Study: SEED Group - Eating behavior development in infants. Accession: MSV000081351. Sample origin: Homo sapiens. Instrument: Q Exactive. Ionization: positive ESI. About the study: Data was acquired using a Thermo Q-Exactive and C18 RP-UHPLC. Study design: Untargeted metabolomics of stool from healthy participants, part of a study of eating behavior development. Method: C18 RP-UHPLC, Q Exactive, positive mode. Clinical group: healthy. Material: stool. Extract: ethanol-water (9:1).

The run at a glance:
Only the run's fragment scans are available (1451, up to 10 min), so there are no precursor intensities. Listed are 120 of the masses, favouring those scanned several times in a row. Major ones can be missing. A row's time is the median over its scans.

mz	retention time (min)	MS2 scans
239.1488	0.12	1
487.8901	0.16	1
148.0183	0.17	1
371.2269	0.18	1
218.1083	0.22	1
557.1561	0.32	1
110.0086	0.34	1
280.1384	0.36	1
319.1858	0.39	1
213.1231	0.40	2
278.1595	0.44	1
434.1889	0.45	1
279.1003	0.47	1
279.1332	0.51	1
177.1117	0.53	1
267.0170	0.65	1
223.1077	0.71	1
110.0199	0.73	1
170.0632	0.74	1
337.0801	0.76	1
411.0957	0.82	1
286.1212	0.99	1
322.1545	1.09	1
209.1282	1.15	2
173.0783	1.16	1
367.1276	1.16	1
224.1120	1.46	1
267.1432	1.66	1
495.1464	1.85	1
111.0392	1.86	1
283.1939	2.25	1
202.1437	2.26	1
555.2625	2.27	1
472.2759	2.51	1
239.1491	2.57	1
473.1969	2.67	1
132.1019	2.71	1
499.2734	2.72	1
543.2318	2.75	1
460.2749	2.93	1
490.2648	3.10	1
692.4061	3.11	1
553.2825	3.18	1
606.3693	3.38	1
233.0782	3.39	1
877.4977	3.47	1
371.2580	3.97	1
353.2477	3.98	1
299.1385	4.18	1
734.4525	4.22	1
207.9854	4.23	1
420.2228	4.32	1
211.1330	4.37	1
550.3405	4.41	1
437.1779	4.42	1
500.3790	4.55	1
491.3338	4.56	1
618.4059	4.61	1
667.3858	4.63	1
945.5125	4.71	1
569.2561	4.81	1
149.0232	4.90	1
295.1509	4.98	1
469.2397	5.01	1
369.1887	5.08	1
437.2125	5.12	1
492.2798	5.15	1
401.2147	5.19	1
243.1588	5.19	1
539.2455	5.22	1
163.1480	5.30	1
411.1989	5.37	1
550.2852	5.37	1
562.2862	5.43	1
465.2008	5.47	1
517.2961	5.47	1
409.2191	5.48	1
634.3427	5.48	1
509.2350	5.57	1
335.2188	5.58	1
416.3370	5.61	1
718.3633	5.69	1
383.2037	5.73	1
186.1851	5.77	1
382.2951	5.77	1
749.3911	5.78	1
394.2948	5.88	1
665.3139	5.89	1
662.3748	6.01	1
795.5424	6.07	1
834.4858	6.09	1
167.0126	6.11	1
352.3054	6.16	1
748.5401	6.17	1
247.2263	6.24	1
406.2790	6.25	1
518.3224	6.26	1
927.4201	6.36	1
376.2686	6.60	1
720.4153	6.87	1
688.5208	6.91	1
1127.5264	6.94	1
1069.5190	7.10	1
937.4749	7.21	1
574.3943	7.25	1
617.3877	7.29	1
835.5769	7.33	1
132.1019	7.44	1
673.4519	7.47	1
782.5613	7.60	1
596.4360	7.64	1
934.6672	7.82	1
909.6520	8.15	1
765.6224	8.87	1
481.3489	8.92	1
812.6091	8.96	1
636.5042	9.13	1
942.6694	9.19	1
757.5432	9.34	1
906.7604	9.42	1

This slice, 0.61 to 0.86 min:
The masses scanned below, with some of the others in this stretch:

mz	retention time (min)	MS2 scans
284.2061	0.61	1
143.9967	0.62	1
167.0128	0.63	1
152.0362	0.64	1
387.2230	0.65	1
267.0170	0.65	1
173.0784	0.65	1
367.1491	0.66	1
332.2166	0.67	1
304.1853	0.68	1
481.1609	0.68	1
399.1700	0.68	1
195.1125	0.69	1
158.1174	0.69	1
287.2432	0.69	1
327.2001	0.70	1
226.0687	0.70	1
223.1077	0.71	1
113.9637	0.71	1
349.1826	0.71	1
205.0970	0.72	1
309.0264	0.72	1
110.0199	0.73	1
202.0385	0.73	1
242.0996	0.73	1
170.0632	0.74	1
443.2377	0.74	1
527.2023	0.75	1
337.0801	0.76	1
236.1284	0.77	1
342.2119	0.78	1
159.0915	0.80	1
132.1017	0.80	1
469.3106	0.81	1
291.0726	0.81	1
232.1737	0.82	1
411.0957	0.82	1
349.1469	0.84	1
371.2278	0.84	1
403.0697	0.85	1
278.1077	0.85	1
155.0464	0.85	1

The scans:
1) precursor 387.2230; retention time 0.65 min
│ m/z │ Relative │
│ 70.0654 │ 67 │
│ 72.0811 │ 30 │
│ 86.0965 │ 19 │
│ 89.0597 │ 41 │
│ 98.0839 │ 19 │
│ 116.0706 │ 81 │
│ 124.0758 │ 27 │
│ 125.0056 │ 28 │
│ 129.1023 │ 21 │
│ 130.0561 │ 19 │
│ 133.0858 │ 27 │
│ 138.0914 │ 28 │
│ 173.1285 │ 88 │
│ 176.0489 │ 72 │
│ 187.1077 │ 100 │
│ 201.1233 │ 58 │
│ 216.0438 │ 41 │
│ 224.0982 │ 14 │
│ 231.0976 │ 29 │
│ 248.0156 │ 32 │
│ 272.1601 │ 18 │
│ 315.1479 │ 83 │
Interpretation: Best ion formula, uncertain: C17H31N4O6+.
Assigned peaks:
70.0654 C4H8N+
72.0811 C4H10N+
86.0965 C5H12N+
89.0597 C4H9O2+
116.0706 C5H10NO2+
124.0758 C7H10NO+
129.1023 C6H13N2O+
138.0914 C8H12NO+
173.1285 C8H17N2O2+
187.1077 C8H15N2O3+
201.1233 C9H17N2O3+
231.0976 C9H15N2O5+
272.1601 C12H22N3O4+

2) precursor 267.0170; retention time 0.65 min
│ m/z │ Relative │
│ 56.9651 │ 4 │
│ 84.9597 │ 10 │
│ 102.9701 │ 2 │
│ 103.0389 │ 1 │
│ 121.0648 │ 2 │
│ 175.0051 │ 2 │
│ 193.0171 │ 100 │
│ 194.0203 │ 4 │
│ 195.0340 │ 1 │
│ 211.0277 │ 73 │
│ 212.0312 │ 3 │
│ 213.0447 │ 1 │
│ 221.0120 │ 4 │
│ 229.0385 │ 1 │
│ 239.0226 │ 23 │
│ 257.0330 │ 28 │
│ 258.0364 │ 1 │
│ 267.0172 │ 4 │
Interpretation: Likely metal adduct ion.

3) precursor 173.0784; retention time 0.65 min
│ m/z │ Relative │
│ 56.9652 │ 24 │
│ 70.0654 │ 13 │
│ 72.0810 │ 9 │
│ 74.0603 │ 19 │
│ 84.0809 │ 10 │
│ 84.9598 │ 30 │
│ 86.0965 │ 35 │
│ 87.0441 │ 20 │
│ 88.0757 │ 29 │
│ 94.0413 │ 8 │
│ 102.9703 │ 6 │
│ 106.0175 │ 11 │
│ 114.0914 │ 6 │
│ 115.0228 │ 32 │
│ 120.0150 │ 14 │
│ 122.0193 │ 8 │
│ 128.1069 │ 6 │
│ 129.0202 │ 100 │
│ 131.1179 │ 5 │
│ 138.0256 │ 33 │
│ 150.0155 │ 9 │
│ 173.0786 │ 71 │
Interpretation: Low-mass fragments fit 70.0654 C4H8N+.

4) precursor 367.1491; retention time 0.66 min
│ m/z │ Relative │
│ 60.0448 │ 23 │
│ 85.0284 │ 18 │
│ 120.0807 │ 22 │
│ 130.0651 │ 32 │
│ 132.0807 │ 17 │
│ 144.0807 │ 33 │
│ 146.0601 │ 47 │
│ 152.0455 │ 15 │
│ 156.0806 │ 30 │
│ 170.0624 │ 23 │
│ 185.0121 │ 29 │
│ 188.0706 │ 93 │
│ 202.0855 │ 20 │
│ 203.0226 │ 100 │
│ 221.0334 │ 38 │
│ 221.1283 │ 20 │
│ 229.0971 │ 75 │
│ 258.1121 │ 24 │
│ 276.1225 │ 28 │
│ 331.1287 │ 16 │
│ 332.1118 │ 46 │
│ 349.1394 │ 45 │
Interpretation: Ion formula C17H23N2O7+; adduct and structure open.
Assigned peaks:
60.0448 C2H6NO+
85.0284 C4H5O2+
120.0807 C8H10N+
130.0651 C9H8N+
132.0807 C9H10N+
144.0807 C10H10N+
146.0601 C9H8NO+
156.0806 C11H10N+
188.0706 C11H10NO2+
202.0855 C12H12NO2+
221.1283 C12H17N2O2+
229.0971 C13H13N2O2+
258.1121 C15H16NO3+
276.1225 C15H18NO4+
331.1287 C17H19N2O5+
332.1118 C17H18NO6+
349.1394 C17H21N2O6+

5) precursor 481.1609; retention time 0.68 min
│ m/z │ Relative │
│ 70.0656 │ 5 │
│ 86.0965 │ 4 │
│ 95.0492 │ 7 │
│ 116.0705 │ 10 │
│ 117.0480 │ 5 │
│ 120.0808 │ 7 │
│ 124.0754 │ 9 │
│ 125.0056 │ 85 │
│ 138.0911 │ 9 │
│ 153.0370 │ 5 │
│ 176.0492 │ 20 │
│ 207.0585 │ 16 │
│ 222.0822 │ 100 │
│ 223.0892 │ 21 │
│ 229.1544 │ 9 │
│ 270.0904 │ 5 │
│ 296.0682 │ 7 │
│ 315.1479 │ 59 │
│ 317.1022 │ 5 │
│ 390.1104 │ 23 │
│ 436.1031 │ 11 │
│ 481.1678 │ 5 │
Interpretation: Tentative formulas, best first: C26H29N2O3S2+, score 0.38. Mass differences fit C2H7N to 436.1031. Low-mass fragments fit 120.0808 C8H10N+, 116.0705 C5H10NO2+, 95.0492 C6H7O+.

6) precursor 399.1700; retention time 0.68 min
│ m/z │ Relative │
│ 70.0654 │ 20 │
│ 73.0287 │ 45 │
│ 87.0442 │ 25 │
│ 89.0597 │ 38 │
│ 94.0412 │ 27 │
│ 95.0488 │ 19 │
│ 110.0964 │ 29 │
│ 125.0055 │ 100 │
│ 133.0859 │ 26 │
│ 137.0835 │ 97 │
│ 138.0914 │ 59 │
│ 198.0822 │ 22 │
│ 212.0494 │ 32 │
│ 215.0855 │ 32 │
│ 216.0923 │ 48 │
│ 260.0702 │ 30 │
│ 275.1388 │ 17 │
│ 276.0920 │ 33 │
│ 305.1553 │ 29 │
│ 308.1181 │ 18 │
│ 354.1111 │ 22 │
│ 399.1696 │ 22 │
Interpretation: Low-mass fragments fit 138.0914 C8H12NO+, 110.0964 C7H12N+, 89.0597 C4H9O2+, 87.0442 C4H7O2+, 73.0287 C3H5O2+, 70.0654 C4H8N+. Often a marker: 89.0597 (polyethylene glycol unit), 70.0654 (proline immonium); isomers are possible.

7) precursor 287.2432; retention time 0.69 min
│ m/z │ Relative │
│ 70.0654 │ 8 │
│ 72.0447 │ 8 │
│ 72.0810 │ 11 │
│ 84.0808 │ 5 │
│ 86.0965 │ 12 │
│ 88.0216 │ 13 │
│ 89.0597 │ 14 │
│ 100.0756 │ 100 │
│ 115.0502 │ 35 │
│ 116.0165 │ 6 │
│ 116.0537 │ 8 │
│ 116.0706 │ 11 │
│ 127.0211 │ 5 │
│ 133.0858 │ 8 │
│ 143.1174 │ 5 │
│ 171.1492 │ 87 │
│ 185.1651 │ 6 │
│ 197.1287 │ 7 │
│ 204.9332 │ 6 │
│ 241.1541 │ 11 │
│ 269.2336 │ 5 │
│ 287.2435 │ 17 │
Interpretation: C14H31N4O2+; most likely C14H30N4O2 as [M+H]+. No structure assigned. A better scan would help confirm this.
Candidates for C14H30N4O2 [M+H]+, with the chance of each:
N1,N12-Diacetylspermine, CC(=O)NCCCNCCCCNCCCNC(C)=O: 0.34
CC(=O)N(CCCN)CCCCN(CCCN)C(C)=O: 0.03
something else: 0.63
Assigned peaks:
70.0654 C4H8N+
72.0447 C3H6NO+
72.0810 C4H10N+
84.0808 C5H10N+
86.0965 C5H12N+
100.0756 C5H10NO+
115.0502 C4H7N2O2+
116.0706 C5H10NO2+
143.1174 C7H15N2O+
171.1492 C9H19N2O+
185.1651 C10H21N2O+
269.2336 C14H29N4O+
287.2435 C14H31N4O2+ (precursor)

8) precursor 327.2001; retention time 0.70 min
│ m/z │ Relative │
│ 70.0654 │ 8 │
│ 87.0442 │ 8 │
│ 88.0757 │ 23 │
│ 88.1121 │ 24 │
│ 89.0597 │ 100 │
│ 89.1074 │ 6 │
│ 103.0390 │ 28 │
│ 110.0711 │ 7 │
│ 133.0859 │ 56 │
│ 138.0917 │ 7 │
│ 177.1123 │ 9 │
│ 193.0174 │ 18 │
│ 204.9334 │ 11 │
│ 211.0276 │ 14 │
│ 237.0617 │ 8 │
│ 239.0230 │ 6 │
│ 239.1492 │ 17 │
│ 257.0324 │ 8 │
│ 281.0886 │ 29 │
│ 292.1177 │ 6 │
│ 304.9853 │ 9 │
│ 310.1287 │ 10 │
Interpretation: [M+H]+ of C14H30O8, probably heptaethylene glycol, OCCOCCOCCOCCOCCOCCOCCO.
Candidates for C14H30O8 [M+H]+, with the chance of each:
heptaethylene glycol, OCCOCCOCCOCCOCCOCCOCCO: 0.88
something else: 0.12
Assigned peaks:
87.0442 C4H7O2+
89.0597 C4H9O2+ (piece *CCOCCO)
103.0390 C4H7O3+
177.1123 C8H17O4+ (piece *CCOCCOCCOCCO)
239.1492 C10H23O6+ (piece *OCCOCCOCCOCCOCCO)

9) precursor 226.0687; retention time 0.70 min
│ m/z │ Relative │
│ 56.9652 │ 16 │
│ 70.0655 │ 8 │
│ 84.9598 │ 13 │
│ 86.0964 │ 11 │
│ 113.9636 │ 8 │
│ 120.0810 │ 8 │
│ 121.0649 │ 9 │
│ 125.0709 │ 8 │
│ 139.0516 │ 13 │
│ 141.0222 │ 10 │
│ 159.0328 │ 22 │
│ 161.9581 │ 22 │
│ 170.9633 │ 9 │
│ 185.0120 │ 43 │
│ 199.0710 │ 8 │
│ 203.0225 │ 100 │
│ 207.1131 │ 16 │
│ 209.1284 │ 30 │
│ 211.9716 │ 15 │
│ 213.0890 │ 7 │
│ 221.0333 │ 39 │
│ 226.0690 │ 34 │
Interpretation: Ion formula C8H13NNaO5+; adduct and structure open. Another ion of the same compound would help confirm this. Much of the strong signal is not assigned to this ion.

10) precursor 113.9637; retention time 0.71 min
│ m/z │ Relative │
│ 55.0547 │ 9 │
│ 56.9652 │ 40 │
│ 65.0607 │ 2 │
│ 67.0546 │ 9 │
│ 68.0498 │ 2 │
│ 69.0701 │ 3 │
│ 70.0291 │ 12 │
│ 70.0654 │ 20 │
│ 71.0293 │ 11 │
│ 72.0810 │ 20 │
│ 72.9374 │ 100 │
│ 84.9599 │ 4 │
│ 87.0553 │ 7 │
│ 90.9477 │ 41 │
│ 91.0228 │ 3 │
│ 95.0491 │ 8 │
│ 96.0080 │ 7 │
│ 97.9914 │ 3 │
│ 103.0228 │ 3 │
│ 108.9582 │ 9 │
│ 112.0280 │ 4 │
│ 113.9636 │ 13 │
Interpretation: Likely iron adduct ion: FeC2H4NO+.

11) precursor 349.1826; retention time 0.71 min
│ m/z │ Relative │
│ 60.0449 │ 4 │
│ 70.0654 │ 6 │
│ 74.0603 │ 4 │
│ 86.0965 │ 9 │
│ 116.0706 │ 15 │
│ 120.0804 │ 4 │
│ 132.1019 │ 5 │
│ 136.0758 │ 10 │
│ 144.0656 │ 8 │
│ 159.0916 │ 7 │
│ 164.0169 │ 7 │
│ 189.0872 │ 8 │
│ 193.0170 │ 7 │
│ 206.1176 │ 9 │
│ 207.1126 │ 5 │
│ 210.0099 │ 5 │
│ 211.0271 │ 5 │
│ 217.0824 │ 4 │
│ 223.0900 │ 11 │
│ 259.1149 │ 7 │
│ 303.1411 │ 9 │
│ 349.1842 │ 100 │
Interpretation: Comes out with scan 8, and the two masses fit one molecule, C14H30O8, as [M+H]+ there and [M+Na]+ here. Without that clue: Mass differences fit C2H6O to 303.1411. Low-mass fragments fit 144.0656 C6H10NO3+, 136.0758 C8H10NO+, 132.1019 C6H14NO2+, 120.0804 C8H10N+, 116.0706 C5H10NO2+, 86.0965 C5H12N+, 74.0603 C3H8NO+, 70.0654 C4H8N+, 60.0449 C2H6NO+. Often a marker: 136.0758 (tyrosine immonium), 120.0804 (phenylalanine immonium), 86.0965 (leucine or isoleucine immonium); isomers are possible.

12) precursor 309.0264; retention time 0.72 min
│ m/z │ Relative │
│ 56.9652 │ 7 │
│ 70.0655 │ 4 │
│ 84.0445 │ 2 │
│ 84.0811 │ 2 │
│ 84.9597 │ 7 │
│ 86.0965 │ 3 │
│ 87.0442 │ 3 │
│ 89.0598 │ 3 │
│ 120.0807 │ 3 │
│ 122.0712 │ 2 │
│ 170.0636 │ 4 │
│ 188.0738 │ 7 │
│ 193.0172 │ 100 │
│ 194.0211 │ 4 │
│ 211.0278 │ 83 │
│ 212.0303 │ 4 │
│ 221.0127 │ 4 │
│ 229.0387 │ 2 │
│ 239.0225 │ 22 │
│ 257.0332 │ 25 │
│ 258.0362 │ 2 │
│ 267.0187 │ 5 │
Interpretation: Likely metal adduct ion.

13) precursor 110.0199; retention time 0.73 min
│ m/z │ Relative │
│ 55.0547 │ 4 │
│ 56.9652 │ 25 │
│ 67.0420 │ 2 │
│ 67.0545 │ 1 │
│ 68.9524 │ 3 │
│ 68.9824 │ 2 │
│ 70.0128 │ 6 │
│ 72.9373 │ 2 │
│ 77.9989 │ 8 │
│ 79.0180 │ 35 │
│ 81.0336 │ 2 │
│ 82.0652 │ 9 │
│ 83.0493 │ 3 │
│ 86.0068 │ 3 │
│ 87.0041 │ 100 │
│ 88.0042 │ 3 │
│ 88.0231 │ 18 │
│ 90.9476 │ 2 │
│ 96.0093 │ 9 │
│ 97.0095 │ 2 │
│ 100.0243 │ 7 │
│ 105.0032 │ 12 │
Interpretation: Likely inorganic or metal-containing ion. A better scan would help confirm this.

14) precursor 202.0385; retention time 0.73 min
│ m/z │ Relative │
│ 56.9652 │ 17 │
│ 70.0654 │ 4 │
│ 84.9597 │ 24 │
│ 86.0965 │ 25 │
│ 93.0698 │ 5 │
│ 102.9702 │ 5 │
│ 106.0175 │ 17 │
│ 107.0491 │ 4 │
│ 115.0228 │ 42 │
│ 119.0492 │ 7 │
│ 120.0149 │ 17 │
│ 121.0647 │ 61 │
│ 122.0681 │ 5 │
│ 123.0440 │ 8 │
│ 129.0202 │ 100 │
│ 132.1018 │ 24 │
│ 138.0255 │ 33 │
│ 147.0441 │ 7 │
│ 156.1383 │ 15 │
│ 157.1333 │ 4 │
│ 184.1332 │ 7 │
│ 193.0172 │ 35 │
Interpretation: Low-mass fragments fit 123.0440 C7H7O2+.

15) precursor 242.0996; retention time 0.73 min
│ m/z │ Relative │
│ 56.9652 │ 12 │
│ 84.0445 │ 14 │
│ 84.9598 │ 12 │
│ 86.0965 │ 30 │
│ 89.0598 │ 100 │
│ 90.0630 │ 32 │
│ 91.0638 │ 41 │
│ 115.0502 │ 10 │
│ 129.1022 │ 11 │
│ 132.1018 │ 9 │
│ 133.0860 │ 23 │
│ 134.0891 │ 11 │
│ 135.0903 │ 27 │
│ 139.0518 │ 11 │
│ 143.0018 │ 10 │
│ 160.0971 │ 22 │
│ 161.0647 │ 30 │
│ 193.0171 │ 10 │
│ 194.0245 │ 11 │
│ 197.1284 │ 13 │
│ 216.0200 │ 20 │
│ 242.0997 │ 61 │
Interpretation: [M+Na]+ of C9H17NO5; best candidate, uncertain: pantothenic acid, CC(C)(CO)C(O)C(=O)NCCC(=O)O. A better scan would help confirm this.
Candidates for C9H17NO5 [M+Na]+, with the chance of each:
pantothenic acid, CC(C)(CO)C(O)C(=O)NCCC(=O)O: 0.54
something else: 0.46
Assigned peaks:
84.0445 C4H6NO+
86.0965 C5H12N+
89.0598 C4H9O2+
132.1018 C6H14NO2+
160.0971 C7H14NO3+
242.0997 C9H17NNaO5+ (precursor)

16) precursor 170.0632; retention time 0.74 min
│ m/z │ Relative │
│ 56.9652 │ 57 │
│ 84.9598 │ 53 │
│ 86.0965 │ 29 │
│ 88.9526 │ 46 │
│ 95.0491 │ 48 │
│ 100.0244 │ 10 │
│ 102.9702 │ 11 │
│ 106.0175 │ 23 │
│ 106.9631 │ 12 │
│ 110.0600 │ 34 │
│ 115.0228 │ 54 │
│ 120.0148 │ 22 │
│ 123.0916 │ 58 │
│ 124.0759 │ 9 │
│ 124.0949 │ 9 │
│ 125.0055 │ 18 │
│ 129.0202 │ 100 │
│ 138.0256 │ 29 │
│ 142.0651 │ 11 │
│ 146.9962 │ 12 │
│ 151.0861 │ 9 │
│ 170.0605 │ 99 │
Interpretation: Mass differences fit C2H7N to 125.0055. Low-mass fragments fit 124.0759 C7H10NO+, 110.0600 C6H8NO+, 95.0491 C6H7O+.

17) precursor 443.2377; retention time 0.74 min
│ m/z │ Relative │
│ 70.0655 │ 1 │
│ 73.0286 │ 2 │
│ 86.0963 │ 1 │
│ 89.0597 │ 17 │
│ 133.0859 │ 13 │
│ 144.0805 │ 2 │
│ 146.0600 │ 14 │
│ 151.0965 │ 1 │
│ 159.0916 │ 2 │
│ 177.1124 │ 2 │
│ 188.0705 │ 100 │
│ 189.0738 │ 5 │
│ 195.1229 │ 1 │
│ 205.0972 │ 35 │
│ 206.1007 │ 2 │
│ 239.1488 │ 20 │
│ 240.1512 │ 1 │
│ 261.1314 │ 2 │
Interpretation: Tentative formulas, best first: C21H35N2O8+, score 0.43. Low-mass fragments fit 89.0597 C4H9O2+. Often a marker: 89.0597 (polyethylene glycol unit); isomers are possible.

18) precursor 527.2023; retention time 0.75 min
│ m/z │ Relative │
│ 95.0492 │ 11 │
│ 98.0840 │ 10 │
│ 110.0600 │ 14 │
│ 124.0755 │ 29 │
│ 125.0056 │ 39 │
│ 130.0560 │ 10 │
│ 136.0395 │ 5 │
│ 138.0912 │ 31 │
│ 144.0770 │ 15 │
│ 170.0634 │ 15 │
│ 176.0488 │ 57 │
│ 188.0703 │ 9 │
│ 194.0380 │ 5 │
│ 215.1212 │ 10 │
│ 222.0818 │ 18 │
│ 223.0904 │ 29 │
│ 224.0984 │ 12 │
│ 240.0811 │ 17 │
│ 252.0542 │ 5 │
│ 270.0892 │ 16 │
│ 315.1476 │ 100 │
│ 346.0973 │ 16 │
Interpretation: Low-mass fragments fit 138.0912 C8H12NO+, 110.0600 C6H8NO+, 95.0492 C6H7O+.

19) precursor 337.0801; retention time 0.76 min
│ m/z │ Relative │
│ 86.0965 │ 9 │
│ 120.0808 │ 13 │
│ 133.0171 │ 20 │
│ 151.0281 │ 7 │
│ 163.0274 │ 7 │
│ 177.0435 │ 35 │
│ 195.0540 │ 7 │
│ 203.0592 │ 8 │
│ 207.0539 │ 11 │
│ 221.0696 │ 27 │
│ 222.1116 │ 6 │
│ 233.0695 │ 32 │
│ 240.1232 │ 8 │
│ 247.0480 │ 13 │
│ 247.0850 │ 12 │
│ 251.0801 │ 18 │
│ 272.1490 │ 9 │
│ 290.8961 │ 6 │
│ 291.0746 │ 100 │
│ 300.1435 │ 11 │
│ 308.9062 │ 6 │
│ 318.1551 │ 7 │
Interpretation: Likely metal adduct ion.

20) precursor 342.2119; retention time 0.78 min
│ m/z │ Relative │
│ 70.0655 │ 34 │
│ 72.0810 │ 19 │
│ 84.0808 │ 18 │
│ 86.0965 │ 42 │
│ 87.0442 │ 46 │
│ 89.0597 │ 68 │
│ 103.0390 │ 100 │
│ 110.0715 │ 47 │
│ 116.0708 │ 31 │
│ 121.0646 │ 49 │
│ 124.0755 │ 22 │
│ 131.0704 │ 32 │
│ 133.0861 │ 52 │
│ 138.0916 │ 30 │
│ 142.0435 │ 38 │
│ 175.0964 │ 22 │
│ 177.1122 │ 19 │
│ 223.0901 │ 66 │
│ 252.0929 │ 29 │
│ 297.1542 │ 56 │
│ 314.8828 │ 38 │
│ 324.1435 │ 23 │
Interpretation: Best ion formula, uncertain: C14H32NO8+.
Assigned peaks:
87.0442 C4H7O2+
89.0597 C4H9O2+
103.0390 C4H7O3+
121.0646 C8H9O+
131.0704 C6H11O3+
175.0964 C8H15O4+
177.1122 C8H17O4+
297.1542 C12H25O8+

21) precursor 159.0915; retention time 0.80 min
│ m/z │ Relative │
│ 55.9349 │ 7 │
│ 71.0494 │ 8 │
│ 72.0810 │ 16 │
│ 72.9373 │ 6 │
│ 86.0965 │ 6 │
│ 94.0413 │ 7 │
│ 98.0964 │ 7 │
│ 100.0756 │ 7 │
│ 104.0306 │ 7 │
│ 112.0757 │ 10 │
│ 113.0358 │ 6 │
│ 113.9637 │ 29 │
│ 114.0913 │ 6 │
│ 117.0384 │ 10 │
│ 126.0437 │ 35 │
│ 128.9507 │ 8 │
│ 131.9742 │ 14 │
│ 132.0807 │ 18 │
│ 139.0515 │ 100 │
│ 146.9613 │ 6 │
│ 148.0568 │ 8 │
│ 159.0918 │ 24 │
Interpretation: Best ion formula, uncertain: C10H11N2+. A better scan would help confirm this. Much of the strong signal is not assigned to this ion.

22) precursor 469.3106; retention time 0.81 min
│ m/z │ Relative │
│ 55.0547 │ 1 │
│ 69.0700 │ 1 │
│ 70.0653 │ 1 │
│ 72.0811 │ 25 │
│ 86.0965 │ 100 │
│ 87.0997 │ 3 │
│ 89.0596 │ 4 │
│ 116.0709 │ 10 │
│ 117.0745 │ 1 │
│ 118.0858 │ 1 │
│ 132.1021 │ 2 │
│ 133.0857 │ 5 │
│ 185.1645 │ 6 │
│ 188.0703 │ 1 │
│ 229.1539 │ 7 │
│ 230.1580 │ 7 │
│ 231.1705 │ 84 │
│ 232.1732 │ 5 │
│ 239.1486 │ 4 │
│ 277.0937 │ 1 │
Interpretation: Tentative formulas, best first: C21H45N2O9+, score 0.08. Low-mass fragments fit 116.0709 C5H10NO2+, 86.0965 C5H12N+, 72.0811 C4H10N+. Often a marker: 86.0965 (leucine or isoleucine immonium); isomers are possible.

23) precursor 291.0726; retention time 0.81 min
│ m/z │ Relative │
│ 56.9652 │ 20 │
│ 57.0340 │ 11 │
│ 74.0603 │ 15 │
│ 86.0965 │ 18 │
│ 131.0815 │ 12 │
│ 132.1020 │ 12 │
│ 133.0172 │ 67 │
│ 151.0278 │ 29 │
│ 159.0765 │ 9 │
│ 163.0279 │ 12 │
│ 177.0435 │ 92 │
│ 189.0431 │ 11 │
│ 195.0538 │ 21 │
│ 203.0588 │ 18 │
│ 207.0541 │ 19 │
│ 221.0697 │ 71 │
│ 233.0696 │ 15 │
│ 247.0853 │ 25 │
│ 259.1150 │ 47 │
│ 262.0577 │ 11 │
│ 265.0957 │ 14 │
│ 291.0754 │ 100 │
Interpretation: Likely calcium adduct ion: CaC8H20O7Na+.

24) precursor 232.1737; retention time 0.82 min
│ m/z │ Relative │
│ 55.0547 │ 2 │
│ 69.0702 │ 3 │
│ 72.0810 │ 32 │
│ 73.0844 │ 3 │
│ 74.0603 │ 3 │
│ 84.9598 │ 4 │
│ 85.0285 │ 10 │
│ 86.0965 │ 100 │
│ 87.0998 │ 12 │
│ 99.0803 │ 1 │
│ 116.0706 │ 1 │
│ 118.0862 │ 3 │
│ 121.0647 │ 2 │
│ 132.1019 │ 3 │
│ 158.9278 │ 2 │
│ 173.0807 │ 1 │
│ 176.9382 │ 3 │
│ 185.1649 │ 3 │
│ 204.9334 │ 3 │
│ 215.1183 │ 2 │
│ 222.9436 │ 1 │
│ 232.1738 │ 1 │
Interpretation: [M+H]+ of C11H22N2O3; a weak lead is ValylIsoleucine, CCC(C)C(NC(=O)C(N)C(C)C)C(=O)O or something close to it. Likely class: Carboxylic acids and derivatives. What was isolated is the M+1 isotope of that ion.

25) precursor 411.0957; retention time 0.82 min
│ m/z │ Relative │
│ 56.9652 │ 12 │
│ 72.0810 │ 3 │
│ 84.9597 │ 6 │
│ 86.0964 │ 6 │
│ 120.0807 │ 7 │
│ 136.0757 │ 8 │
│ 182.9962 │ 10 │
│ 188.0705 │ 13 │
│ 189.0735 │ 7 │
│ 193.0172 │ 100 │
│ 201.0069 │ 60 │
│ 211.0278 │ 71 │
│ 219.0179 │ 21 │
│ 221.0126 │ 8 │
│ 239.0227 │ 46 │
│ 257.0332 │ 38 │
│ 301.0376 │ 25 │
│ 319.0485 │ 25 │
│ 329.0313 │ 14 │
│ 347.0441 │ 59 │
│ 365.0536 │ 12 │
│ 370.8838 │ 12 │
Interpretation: Mass differences fit C2H6O to 365.0536. Low-mass fragments fit 136.0757 C8H10NO+, 120.0807 C8H10N+, 86.0964 C5H12N+.

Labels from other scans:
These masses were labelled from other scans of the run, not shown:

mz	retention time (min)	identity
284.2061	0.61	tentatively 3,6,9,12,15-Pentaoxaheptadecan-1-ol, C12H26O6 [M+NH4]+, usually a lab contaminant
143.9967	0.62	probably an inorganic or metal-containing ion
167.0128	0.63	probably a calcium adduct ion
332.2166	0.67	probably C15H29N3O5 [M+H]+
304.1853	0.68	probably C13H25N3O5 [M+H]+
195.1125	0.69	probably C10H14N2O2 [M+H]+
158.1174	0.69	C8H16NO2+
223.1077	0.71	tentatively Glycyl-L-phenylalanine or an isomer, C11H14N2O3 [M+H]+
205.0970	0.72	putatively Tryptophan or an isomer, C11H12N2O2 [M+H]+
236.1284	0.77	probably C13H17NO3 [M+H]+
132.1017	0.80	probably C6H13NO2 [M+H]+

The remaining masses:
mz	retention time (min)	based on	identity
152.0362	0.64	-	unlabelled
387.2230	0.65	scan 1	tentatively C17H31N4O6+
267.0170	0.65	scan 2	probably a metal adduct ion
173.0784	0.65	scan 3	unlabelled
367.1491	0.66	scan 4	C17H23N2O7+
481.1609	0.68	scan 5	unlabelled
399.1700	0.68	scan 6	unlabelled
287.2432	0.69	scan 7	probably C14H30N4O2 [M+H]+
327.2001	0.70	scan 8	likely heptaethylene glycol, C14H30O8 [M+H]+, usually a lab contaminant
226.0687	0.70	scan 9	probably C8H13NNaO5+ (the spectrum may be mixed)
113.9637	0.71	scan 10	probably an iron adduct ion
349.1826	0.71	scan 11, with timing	probably [M+Na]+ of the molecule that gives 327.2001 (likely heptaethylene glycol), usually a lab contaminant
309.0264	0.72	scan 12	probably a metal adduct ion
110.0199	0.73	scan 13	probably an inorganic or metal-containing ion
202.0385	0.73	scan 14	unlabelled
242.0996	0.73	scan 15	tentatively pantothenic acid, C9H17NO5 [M+Na]+
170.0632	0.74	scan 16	unlabelled
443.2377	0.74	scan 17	unlabelled
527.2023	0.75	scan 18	unlabelled
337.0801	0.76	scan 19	probably a metal adduct ion
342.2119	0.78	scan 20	tentatively C14H32NO8+
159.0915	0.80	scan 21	tentatively C10H11N2+ (the spectrum may be mixed)
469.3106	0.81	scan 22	unlabelled
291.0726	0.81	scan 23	probably a calcium adduct ion
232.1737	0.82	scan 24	perhaps an isotope peak of C11H23N2O3+
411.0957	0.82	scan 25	unlabelled
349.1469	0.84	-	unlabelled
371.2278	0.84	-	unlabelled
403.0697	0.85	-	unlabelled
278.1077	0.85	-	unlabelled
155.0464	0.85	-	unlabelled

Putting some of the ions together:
- At 0.70 min, 2 masses probably come from one molecule, likely heptaethylene glycol (C14H30O8), usually a lab contaminant: 327.2001 [M+H]+ and 349.1826 [M+Na]+.